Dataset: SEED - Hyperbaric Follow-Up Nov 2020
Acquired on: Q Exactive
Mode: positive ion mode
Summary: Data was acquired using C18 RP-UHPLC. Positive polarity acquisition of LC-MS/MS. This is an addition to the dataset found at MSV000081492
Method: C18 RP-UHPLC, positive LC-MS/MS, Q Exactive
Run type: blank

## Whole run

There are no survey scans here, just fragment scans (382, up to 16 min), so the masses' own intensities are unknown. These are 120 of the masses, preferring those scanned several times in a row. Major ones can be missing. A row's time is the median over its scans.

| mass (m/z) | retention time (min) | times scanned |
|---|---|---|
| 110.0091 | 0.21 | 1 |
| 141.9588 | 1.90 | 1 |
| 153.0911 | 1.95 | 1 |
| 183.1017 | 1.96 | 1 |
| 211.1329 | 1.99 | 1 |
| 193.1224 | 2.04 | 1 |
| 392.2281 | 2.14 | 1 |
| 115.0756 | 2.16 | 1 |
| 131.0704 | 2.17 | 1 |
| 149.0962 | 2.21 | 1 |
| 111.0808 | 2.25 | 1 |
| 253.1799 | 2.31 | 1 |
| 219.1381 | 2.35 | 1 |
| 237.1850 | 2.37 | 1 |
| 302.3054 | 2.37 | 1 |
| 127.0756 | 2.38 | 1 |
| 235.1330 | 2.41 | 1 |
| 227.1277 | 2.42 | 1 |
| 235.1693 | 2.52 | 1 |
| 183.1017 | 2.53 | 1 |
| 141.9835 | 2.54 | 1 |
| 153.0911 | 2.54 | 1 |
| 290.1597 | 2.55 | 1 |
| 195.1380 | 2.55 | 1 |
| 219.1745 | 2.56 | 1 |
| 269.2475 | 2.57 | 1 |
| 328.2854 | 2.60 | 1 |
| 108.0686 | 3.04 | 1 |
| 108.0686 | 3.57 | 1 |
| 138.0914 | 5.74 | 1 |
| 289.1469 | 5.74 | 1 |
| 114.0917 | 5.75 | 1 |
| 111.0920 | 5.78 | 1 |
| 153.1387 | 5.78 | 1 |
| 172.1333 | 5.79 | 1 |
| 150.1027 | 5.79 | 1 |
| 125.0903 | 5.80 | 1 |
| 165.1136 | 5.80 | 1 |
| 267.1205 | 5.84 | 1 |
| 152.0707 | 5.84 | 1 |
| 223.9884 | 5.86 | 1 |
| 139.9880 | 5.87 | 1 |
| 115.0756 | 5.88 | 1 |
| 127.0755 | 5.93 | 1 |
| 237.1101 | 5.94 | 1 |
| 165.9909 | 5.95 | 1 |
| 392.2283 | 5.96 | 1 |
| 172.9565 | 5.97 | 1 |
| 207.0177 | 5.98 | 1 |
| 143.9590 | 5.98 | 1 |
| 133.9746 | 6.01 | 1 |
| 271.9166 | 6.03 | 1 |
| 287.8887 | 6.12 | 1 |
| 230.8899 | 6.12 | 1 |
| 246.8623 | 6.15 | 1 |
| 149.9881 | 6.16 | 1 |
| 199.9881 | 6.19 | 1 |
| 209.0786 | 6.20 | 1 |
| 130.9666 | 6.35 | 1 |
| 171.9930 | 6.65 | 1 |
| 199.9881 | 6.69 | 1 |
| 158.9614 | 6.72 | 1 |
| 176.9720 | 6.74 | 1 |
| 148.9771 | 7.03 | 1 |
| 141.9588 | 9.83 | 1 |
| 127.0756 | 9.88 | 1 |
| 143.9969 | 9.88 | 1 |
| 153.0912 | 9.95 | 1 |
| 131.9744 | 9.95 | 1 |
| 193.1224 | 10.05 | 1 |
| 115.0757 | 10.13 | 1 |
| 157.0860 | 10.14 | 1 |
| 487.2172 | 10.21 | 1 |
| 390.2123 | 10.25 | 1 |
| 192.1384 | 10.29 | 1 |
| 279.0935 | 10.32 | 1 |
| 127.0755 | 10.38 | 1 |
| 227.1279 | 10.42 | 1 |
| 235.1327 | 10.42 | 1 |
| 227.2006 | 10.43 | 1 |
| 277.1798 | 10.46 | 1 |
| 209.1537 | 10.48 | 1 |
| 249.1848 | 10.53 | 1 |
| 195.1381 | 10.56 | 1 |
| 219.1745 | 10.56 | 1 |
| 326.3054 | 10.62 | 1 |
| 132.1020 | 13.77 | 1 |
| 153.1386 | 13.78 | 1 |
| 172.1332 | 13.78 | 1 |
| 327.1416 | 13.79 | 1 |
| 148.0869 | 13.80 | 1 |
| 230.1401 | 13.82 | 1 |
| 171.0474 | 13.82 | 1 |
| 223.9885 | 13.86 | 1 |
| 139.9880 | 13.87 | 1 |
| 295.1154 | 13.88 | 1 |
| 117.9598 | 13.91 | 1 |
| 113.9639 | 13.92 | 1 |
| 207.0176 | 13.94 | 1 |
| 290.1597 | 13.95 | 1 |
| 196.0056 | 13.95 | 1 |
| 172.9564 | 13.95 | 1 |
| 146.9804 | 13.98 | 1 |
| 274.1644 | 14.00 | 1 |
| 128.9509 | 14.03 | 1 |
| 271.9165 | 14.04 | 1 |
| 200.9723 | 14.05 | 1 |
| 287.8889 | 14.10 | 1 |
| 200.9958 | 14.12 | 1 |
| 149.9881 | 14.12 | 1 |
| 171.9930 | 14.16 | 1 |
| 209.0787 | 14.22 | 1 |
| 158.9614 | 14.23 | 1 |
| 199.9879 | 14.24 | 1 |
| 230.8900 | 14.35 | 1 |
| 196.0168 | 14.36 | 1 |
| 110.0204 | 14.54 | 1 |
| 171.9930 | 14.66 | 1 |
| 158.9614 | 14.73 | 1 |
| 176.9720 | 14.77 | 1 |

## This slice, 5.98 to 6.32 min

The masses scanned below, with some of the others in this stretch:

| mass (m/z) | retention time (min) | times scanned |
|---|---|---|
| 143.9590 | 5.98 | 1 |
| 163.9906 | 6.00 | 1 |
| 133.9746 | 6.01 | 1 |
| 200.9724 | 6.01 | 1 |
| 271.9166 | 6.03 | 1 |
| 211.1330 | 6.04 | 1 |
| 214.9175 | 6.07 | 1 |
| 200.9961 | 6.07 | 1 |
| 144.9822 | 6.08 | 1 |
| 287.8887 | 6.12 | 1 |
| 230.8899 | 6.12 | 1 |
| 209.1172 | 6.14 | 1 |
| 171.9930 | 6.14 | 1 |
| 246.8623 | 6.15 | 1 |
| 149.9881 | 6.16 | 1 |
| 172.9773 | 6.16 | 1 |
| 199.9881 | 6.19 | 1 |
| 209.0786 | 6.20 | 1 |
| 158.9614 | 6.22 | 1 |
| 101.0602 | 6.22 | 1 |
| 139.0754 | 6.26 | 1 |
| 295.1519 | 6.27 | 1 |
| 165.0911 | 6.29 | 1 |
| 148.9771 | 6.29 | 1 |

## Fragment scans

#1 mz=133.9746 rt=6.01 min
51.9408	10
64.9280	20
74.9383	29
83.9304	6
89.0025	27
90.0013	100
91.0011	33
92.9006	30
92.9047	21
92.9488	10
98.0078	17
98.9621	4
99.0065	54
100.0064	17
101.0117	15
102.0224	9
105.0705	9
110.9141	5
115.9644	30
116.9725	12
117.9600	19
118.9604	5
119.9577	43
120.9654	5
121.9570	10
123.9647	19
Mass differences fit H2O to 115.9644. No formula scored well. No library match.

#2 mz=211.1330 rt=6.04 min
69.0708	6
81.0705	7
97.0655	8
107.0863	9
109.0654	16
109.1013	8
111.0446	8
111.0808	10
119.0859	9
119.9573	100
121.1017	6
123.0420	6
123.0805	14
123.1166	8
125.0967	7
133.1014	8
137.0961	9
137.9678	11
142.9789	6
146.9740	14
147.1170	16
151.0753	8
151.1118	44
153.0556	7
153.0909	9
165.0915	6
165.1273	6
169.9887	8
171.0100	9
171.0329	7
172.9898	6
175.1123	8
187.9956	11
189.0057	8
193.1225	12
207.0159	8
Likely formula C12H18O3 ([M+H]+, ion C12H19O3+). Much of the strong signal is not assigned to this ion.

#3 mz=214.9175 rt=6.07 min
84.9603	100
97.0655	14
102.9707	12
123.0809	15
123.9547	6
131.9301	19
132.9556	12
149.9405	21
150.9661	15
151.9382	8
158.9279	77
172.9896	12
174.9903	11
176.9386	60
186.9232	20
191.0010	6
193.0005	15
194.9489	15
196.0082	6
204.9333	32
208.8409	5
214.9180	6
Reads as inorganic or metal-containing ion. Confidence 0.80.

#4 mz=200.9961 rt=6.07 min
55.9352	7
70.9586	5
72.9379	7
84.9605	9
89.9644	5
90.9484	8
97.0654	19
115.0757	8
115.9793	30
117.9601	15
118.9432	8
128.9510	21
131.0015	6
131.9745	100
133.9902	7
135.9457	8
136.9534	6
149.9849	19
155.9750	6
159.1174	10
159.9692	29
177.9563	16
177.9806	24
Reads as inorganic or metal-containing ion. Confidence 0.80.

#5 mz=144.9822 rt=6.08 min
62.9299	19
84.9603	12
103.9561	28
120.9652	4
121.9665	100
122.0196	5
Reads as inorganic or metal-containing ion. Confidence 0.80.

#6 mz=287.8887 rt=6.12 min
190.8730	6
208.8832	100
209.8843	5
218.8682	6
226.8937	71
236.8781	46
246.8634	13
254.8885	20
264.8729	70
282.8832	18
Reads as inorganic or metal-containing ion. Confidence 0.80.

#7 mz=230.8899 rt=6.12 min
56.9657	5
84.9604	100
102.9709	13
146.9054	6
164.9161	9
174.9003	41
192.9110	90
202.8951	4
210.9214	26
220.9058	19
Reads as inorganic or metal-containing ion. Confidence 0.80.

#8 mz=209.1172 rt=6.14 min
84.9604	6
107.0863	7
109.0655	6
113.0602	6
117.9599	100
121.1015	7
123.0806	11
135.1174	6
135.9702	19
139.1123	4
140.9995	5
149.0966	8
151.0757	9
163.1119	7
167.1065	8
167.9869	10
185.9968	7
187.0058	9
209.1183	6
The ion is C12H17O3+. Much of the strong signal is not assigned to this ion.

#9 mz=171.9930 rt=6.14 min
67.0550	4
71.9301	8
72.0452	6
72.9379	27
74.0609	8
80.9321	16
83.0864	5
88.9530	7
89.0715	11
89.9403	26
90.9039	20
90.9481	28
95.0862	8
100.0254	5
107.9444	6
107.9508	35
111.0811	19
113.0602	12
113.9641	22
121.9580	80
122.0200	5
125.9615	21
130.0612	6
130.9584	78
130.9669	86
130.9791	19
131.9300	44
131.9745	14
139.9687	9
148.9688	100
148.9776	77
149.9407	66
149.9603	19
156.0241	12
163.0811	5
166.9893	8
Reads as inorganic or metal-containing ion. Confidence 0.65.

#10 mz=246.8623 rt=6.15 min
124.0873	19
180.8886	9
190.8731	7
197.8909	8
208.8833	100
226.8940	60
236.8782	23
Reads as inorganic or metal-containing ion. Confidence 0.80.

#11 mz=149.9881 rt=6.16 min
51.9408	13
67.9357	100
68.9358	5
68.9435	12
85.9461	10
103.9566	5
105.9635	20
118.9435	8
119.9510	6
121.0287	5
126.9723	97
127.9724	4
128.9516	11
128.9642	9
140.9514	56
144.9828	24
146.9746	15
Reads as inorganic or metal-containing ion. Confidence 0.80.

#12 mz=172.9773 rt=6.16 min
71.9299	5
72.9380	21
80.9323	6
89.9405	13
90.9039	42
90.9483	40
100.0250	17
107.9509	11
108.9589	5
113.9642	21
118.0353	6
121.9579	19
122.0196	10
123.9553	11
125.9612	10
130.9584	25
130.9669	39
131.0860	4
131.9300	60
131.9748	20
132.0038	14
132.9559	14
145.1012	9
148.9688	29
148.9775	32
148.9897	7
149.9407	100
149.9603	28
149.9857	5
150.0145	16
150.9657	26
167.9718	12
Reads as inorganic or metal-containing ion. Confidence 0.80.

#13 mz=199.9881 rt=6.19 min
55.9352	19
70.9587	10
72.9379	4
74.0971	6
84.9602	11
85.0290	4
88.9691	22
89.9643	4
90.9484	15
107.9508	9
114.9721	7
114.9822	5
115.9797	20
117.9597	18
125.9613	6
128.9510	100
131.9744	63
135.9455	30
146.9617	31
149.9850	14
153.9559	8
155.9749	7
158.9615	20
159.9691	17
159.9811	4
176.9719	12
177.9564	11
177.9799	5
Reads as inorganic or metal-containing ion. Confidence 0.80.

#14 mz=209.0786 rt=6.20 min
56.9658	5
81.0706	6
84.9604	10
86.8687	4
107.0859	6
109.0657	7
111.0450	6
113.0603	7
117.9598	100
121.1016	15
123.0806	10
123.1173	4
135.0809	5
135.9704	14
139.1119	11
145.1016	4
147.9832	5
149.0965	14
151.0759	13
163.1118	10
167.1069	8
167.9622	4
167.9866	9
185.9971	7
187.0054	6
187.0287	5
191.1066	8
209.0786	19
Ion formula probably C9H14NaO4+. May be an in-source fragment. Much of the strong signal is not assigned to this ion.

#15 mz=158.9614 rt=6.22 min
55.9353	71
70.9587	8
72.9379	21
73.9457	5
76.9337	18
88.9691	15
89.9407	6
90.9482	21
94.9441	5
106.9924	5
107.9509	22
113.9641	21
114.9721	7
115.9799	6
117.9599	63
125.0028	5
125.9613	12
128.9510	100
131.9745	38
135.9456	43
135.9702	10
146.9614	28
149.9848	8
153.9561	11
Reads as salt cluster ion. Confidence 0.80.

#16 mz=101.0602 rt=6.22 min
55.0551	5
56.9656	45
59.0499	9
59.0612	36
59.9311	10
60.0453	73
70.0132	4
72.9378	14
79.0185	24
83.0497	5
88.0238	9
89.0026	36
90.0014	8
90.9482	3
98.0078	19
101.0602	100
Ion formula probably C5H9O2+. This spectrum alone may not be enough to confirm it. Much of the strong signal is not assigned to this ion.

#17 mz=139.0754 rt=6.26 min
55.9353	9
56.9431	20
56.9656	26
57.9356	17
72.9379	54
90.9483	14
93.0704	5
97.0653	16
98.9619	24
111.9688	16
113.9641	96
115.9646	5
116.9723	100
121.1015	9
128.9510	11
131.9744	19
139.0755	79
Likely formula C8H10O2 ([M+H]+, ion C8H11O2+). Much of the strong signal is not assigned to this ion.

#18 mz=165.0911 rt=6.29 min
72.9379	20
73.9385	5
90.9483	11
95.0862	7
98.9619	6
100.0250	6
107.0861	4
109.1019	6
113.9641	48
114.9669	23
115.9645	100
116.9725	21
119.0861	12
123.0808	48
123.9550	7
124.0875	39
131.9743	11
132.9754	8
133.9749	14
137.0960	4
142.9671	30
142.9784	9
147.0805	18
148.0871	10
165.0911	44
Likely formula C10H12O2 ([M+H]+, ion C10H13O2+). Much of the strong signal is not assigned to this ion.

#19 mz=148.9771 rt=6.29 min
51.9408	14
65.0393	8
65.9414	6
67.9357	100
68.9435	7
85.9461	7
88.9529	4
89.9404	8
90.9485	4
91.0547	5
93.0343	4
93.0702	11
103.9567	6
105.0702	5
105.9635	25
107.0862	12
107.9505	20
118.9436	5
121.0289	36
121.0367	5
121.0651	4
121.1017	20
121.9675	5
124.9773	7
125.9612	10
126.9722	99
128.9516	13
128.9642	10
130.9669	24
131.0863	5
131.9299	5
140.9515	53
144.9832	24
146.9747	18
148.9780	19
Reads as inorganic or metal-containing ion. Confidence 0.80.

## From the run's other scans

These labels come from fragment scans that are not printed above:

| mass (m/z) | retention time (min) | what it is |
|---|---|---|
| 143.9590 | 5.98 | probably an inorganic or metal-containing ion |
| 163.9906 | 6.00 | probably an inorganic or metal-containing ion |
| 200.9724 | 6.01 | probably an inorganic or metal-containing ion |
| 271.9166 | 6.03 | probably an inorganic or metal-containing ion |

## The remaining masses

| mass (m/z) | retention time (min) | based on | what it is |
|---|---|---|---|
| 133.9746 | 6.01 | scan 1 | unlabelled |
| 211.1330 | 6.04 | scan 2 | probably C12H18O3 [M+H]+ (the spectrum may be mixed) |
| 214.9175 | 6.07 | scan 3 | probably an inorganic or metal-containing ion |
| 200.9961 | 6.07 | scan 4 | probably an inorganic or metal-containing ion |
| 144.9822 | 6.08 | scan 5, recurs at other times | probably an inorganic or metal-containing ion (perhaps background, or a peak's tail) |
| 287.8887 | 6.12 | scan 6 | probably an inorganic or metal-containing ion |
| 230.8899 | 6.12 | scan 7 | probably an inorganic or metal-containing ion |
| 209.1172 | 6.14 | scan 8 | probably C12H17O3+ (the spectrum may be mixed) |
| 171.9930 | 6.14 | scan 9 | probably an inorganic or metal-containing ion |
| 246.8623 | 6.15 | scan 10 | probably an inorganic or metal-containing ion |
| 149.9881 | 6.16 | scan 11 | probably an inorganic or metal-containing ion |
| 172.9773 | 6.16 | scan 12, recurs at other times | probably an inorganic or metal-containing ion (perhaps background, or a peak's tail) |
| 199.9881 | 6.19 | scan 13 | probably an inorganic or metal-containing ion |
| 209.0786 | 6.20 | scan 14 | tentatively C9H14NaO4+ (the spectrum may be mixed) |
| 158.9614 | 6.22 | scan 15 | probably a salt cluster ion |
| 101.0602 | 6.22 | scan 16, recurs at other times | tentatively C5H9O2+ (the spectrum may be mixed) (perhaps background, or a peak's tail) |
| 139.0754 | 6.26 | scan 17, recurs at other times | probably C8H10O2 [M+H]+ (the spectrum may be mixed) (perhaps background, or a peak's tail) |
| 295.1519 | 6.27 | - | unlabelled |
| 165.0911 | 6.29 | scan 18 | probably C10H12O2 [M+H]+ (the spectrum may be mixed) |
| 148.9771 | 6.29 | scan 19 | probably an inorganic or metal-containing ion |